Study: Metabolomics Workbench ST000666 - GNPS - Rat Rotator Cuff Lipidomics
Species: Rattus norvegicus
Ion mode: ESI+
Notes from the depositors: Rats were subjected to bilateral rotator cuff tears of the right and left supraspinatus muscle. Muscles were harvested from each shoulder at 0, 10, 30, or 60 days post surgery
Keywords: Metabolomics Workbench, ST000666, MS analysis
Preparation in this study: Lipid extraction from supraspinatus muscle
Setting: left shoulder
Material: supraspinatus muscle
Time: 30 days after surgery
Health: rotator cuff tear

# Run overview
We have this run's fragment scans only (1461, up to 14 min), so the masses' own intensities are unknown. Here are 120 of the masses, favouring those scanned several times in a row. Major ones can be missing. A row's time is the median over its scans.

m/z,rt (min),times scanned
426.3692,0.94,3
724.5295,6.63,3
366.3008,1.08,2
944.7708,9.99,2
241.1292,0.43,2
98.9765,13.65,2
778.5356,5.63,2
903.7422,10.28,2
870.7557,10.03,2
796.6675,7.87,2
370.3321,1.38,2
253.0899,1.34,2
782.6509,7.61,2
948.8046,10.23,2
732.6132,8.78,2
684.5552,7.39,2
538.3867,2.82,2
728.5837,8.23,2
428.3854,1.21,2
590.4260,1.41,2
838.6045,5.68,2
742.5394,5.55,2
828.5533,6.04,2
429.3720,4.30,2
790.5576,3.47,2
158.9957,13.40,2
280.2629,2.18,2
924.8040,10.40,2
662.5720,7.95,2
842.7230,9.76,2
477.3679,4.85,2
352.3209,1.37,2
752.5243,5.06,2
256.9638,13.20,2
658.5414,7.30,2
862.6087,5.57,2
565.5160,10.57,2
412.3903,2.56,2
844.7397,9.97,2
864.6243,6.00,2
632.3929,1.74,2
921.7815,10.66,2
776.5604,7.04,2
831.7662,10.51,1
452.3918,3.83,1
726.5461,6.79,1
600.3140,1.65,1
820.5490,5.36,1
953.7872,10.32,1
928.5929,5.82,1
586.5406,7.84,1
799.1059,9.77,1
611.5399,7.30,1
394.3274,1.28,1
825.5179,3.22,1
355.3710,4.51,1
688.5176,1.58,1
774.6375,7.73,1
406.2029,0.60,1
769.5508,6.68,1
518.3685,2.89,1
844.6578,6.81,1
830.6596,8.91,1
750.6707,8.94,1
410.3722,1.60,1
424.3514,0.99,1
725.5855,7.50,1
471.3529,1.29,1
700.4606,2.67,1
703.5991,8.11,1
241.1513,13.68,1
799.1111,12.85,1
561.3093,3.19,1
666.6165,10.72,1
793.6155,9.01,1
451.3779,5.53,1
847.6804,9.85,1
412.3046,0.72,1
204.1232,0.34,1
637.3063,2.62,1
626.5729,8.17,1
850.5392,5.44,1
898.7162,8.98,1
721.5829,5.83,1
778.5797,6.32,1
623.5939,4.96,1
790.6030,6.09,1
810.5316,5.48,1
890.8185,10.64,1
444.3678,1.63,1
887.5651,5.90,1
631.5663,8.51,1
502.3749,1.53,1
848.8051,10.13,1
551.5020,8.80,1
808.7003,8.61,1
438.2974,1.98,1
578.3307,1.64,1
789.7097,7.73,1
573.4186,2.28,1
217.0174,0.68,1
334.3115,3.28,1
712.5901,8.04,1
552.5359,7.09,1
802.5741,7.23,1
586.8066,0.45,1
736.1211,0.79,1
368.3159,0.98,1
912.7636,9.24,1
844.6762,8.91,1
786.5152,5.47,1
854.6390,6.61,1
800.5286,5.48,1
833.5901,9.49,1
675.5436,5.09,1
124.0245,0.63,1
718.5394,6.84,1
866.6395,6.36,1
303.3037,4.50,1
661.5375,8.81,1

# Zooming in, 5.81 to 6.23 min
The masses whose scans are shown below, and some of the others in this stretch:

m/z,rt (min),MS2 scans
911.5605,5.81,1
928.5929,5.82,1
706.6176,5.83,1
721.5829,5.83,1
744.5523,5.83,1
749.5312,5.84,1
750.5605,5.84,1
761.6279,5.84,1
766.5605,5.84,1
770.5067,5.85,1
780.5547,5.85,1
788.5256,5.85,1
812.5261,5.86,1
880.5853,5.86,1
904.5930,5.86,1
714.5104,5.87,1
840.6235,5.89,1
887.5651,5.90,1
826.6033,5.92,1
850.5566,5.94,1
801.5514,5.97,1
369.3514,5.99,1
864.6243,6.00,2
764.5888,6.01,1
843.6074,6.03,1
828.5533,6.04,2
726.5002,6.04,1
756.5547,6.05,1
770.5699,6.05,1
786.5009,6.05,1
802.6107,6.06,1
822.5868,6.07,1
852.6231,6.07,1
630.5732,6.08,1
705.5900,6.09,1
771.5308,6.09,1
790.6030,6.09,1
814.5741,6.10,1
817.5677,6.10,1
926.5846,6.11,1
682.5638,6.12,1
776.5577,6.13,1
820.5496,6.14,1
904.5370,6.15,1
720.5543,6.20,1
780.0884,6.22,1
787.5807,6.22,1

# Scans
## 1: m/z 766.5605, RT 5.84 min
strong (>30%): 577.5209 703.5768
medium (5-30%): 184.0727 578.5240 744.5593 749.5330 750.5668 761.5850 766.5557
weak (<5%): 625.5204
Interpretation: Lipid: PG 34:1 (C40H77O10P, [M+NH4]+).
Peaks:
577.5209 C37H69O4+
749.5330 C40H78O10P+ (loss of NH3)
766.5557 C40H81NO10P+ precursor

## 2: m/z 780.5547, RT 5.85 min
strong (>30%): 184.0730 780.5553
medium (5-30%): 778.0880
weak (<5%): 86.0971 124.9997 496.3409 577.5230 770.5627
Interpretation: Level 3: PC 36:5 | C44H78NO8P | [M+H]+.
Peaks:
184.0730 C5H15NO4P+
780.5553 C44H79NO8P+ precursor

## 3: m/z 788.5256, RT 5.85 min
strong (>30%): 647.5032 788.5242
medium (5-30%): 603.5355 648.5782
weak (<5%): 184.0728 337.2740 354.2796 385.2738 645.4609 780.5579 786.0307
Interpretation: PE 40:8, C45H74NO8P, [M+H]+; phosphatidylethanolamine by its class-specific fragments.
Peaks:
603.5355 C39H71O4+ (loss of C6H4NO4P)
647.5032 C43H67O4+ (loss of C2H8NO4P)
788.5242 C45H75NO8P+ precursor

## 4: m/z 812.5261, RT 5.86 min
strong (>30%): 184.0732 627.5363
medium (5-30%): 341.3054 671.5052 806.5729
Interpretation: Ion formula probably C47H75NO8P+. Class: Glycerophospholipids. A better scan would help confirm this.
Peaks:
184.0732 C5H15NO4P+
341.3054 C21H41O3+
627.5363 C41H71O4+ (loss of C6H4NO4P)
671.5052 C45H67O4+ (loss of C2H8NO4P)

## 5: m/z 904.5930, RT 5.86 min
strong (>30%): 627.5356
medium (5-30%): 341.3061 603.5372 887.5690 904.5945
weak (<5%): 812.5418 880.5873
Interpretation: Level 3: PI 38:4 | C47H83O13P | [M+NH4]+.
Peaks:
341.3061 C21H41O3+
603.5372 C39H71O4+
627.5356 C41H71O4+
887.5690 C47H84O13P+ (loss of NH3)
904.5945 C47H87NO13P+ precursor

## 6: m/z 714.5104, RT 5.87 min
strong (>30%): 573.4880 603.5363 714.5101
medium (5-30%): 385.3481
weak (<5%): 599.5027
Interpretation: [M+H]+ of PE 34:3, C39H72NO8P (rule-based lipid annotation).
Peaks:
385.3481 C27H45O+
573.4880 C37H65O4+ (loss of C2H8NO4P)
714.5101 C39H73NO8P+ precursor

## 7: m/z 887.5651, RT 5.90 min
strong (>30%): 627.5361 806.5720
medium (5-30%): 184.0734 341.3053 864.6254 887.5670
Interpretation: Comes out with scan 5, and together they fit one molecule, C47H83O13P, as [M+NH4]+ there and [M+H]+ here. So this ion is probably C47H84O13P+.
Peaks:
341.3053 C21H41O3+
627.5361 C41H71O4+
887.5670 C47H84O13P+ precursor

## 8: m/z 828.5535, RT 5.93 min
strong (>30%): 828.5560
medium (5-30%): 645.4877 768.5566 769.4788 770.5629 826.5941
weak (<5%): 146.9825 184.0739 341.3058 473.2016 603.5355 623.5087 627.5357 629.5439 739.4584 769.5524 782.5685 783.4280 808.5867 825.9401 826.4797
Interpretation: C46H80NNaO8P+; most likely C46H80NO8P as [M+Na]+. No structure assigned.
Peaks:
768.5566 C43H79NO8P+ (loss of C3HNa)
769.4788 C43H71NaO8P+ (loss of C3H9N)
769.5524 C45H79NaO6P+ (loss of CHNO2)
770.5629 C45H80NaO6P+•
828.5560 C46H80NNaO8P+ precursor

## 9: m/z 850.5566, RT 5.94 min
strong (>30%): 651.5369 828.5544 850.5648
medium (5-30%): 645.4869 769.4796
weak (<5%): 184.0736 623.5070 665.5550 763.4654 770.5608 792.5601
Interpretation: Ion formula probably C47H81NO10P+. A better scan would help confirm this.
Peaks:
645.4869 C36H70O7P+
651.5369 C43H71O4+ (loss of C4H10NO6P)
769.4796 C45H70O8P+
850.5648 C47H81NO10P+ precursor

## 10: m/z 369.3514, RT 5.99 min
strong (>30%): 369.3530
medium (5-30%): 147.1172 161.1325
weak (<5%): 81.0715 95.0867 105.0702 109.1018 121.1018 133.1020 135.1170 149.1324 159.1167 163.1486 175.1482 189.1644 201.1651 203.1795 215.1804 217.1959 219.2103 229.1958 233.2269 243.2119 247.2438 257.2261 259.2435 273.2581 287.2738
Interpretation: Composition C27H45+; not identified further.
Peaks:
105.0702 C8H9+
109.1018 C8H13+
121.1018 C9H13+
133.1020 C10H13+
135.1170 C10H15+
147.1172 C11H15+
149.1324 C11H17+
159.1167 C12H15+
161.1325 C12H17+
163.1486 C12H19+
175.1482 C13H19+ (loss of C14H26)
189.1644 C14H21+ (loss of C13H24)
203.1795 C15H23+ (loss of C12H22)
215.1804 C16H23+ (loss of C11H22)
217.1959 C16H25+ (loss of C11H20)
219.2103 C16H27+ (loss of C11H18)
229.1958 C17H25+ (loss of C10H20)
233.2269 C17H29+ (loss of C10H16)
243.2119 C18H27+ (loss of C9H18)
257.2261 C19H29+ (loss of C8H16)
259.2435 C19H31+ (loss of C8H14)
273.2581 C20H33+ (loss of C7H12)
287.2738 C21H35+ (loss of C6H10)
369.3530 C27H45+ precursor

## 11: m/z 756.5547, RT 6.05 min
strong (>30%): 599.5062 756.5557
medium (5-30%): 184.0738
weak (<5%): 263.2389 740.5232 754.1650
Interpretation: Lipid: PC 34:3 (C42H78NO8P, [M+H]+). Sum composition; the individual chains are not resolved.
Peaks:
184.0738 C5H15NO4P+
599.5062 C39H67O4+
756.5557 C42H79NO8P+ precursor

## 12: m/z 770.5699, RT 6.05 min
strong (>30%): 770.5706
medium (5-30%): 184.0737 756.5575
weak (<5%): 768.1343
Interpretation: Ion formula probably C43H81NO8P+.
Peaks:
184.0737 C5H15NO4P+
756.5575 C42H79NO8P+ (loss of CH2)
770.5706 C43H81NO8P+ precursor

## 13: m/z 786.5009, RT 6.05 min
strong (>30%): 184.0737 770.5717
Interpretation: Ion formula probably C43H74NNaO8P+. Another ion of the same compound would help confirm this. Some main peaks are unassigned, so the spectrum may be mixed.

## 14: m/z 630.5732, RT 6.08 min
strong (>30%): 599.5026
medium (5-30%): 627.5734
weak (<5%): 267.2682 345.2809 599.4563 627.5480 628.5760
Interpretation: Likely inorganic or metal-containing ion.

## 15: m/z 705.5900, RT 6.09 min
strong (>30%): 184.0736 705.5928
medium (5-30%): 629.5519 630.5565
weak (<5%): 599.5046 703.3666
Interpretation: Level 3: SM 34:0;O2 | C39H81N2O6P | [M+H]+.
Peaks:
184.0736 C5H15NO4P+
630.5565 C37H77NO4P+ (loss of C2H5NO2)
705.5928 C39H82N2O6P+ precursor

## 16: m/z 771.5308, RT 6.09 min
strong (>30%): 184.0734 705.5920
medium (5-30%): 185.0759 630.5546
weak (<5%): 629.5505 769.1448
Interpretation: Ion formula probably C41H76N2O9P+.
Peaks:
184.0734 C5H15NO4P+
Structure candidates, most likely first:
SM(d18:2(4E,14Z)/5-iso PGF2VI), CCCC=CCCCCCCCCC=CC(O)C(COP(=O)([O-])OCC[N+](C)(C)C)NC(=O)CC=CCC1C(O)CC(O)C1C=CC(O)CCCCC as [M+H]+, p=16%
SM(d16:1/6 keto-PGF1alpha), CCCCCCCCCCCC=CC(O)C(COP(=O)([O-])OCC[N+](C)(C)C)NC(=O)CCCCC(=O)CC1C(O)CC(O)C1C=CC(O)CCCCC as [M+H-H2O]+, p=3%
not listed, p=81%

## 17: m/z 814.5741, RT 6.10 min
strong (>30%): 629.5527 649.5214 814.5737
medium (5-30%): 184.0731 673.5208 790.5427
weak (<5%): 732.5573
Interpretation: A weak lead: PC O-40:8;O, C48H82NO8P, [M+H-H2O]+.
Peaks:
184.0731 C5H15NO4P+
629.5527 C41H73O4+ (loss of C7H8NO3P)
649.5214 C43H69O4+ (loss of C5H12NO3P)
814.5737 C48H81NO7P+ precursor

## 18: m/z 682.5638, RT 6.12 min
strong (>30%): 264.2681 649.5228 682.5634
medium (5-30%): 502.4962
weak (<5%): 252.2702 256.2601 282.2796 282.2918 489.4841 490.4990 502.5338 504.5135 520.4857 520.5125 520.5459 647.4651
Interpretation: Composition C40H76NO7+; not identified further.

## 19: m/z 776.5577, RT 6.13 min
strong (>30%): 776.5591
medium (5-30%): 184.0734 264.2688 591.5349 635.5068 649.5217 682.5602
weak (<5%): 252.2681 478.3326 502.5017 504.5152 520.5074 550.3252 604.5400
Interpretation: Ion formula probably C45H79NO7P+. A better scan would help confirm this.
Peaks:
184.0734 C5H15NO4P+
264.2688 C18H34N+
591.5349 C38H71O4+ (loss of C7H8NO3P)
635.5068 C42H67O4+
649.5217 C43H69O4+
776.5591 C45H79NO7P+ precursor

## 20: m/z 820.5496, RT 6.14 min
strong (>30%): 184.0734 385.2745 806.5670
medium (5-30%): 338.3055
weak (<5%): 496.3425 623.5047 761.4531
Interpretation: A weak lead: PC 38:7;O, C46H78NO9P, [M+H]+.
Peaks:
184.0734 C5H15NO4P+
338.3055 C21H40NO2+
385.2745 C25H37O3+

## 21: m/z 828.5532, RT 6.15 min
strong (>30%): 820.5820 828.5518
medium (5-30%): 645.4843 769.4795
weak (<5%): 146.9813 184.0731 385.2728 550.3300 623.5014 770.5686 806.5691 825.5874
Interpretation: Ion formula probably C46H80NNaO8P+.

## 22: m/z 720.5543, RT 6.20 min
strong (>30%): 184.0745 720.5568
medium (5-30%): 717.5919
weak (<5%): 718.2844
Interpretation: C39H79NO8P+; most likely C39H78NO8P as [M+H]+. No structure assigned. Class: Glycerophospholipids.
Peaks:
184.0745 C5H15NO4P+
720.5568 C39H79NO8P+ precursor

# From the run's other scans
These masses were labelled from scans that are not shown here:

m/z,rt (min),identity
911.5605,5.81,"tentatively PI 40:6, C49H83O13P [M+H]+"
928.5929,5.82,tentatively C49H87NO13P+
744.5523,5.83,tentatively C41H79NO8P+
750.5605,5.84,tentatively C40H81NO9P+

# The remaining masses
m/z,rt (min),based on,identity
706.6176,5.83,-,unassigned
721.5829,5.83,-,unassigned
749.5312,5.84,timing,probably [M+H]+ of the molecule that gives 766.5605 (PG 34:1 or its isomer BMP)
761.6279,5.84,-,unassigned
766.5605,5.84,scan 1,"PG 34:1 or its isomer BMP, C40H77O10P [M+NH4]+"
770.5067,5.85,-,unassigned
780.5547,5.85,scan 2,"PC 36:5, C44H78NO8P [M+H]+"
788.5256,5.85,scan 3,"PE 40:8, C45H74NO8P [M+H]+"
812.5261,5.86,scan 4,tentatively C47H75NO8P+
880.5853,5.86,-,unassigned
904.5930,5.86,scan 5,"PI 38:4, C47H83O13P [M+NH4]+"
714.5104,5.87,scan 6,"PE 34:3, C39H72NO8P [M+H]+"
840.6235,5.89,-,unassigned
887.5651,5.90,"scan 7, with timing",probably [M+H]+ of the molecule that gives 904.5930 (PI 38:4)
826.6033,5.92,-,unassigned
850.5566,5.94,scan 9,tentatively C47H81NO10P+
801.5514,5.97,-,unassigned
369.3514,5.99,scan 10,C27H45+
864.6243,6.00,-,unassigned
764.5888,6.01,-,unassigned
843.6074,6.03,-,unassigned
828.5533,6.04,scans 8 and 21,probably C46H80NO8P [M+Na]+
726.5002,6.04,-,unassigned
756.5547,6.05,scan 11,"PC 34:3, C42H78NO8P [M+H]+"
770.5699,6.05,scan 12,tentatively C43H81NO8P+
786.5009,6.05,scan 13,tentatively C43H74NNaO8P+ (the spectrum may be mixed)
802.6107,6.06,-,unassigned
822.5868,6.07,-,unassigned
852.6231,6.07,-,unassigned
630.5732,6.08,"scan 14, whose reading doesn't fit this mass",unassigned
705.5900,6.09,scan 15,"SM 34:0;O2, C39H81N2O6P [M+H]+"
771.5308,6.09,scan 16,tentatively C41H76N2O9P+
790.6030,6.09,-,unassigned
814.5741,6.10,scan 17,"tentatively PC O-40:8;O, C48H82NO8P [M+H-H2O]+"
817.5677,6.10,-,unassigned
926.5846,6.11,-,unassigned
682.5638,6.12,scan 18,probably C40H76NO7+
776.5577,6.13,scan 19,tentatively C45H79NO7P+
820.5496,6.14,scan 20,"tentatively PC 38:7;O, C46H78NO9P [M+H]+"
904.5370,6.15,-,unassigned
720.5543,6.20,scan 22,probably C39H78NO8P [M+H]+
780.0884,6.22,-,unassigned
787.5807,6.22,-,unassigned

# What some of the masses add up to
- At 5.84 min, 2 masses probably come from one molecule, PG 34:1 or its isomer BMP (C40H77O10P): 766.5605 [M+NH4]+ and 749.5312 [M+H]+.
- At 5.86 min, 2 masses probably come from one molecule, PI 38:4 (C47H83O13P): 904.5930 [M+NH4]+ and 887.5651 [M+H]+.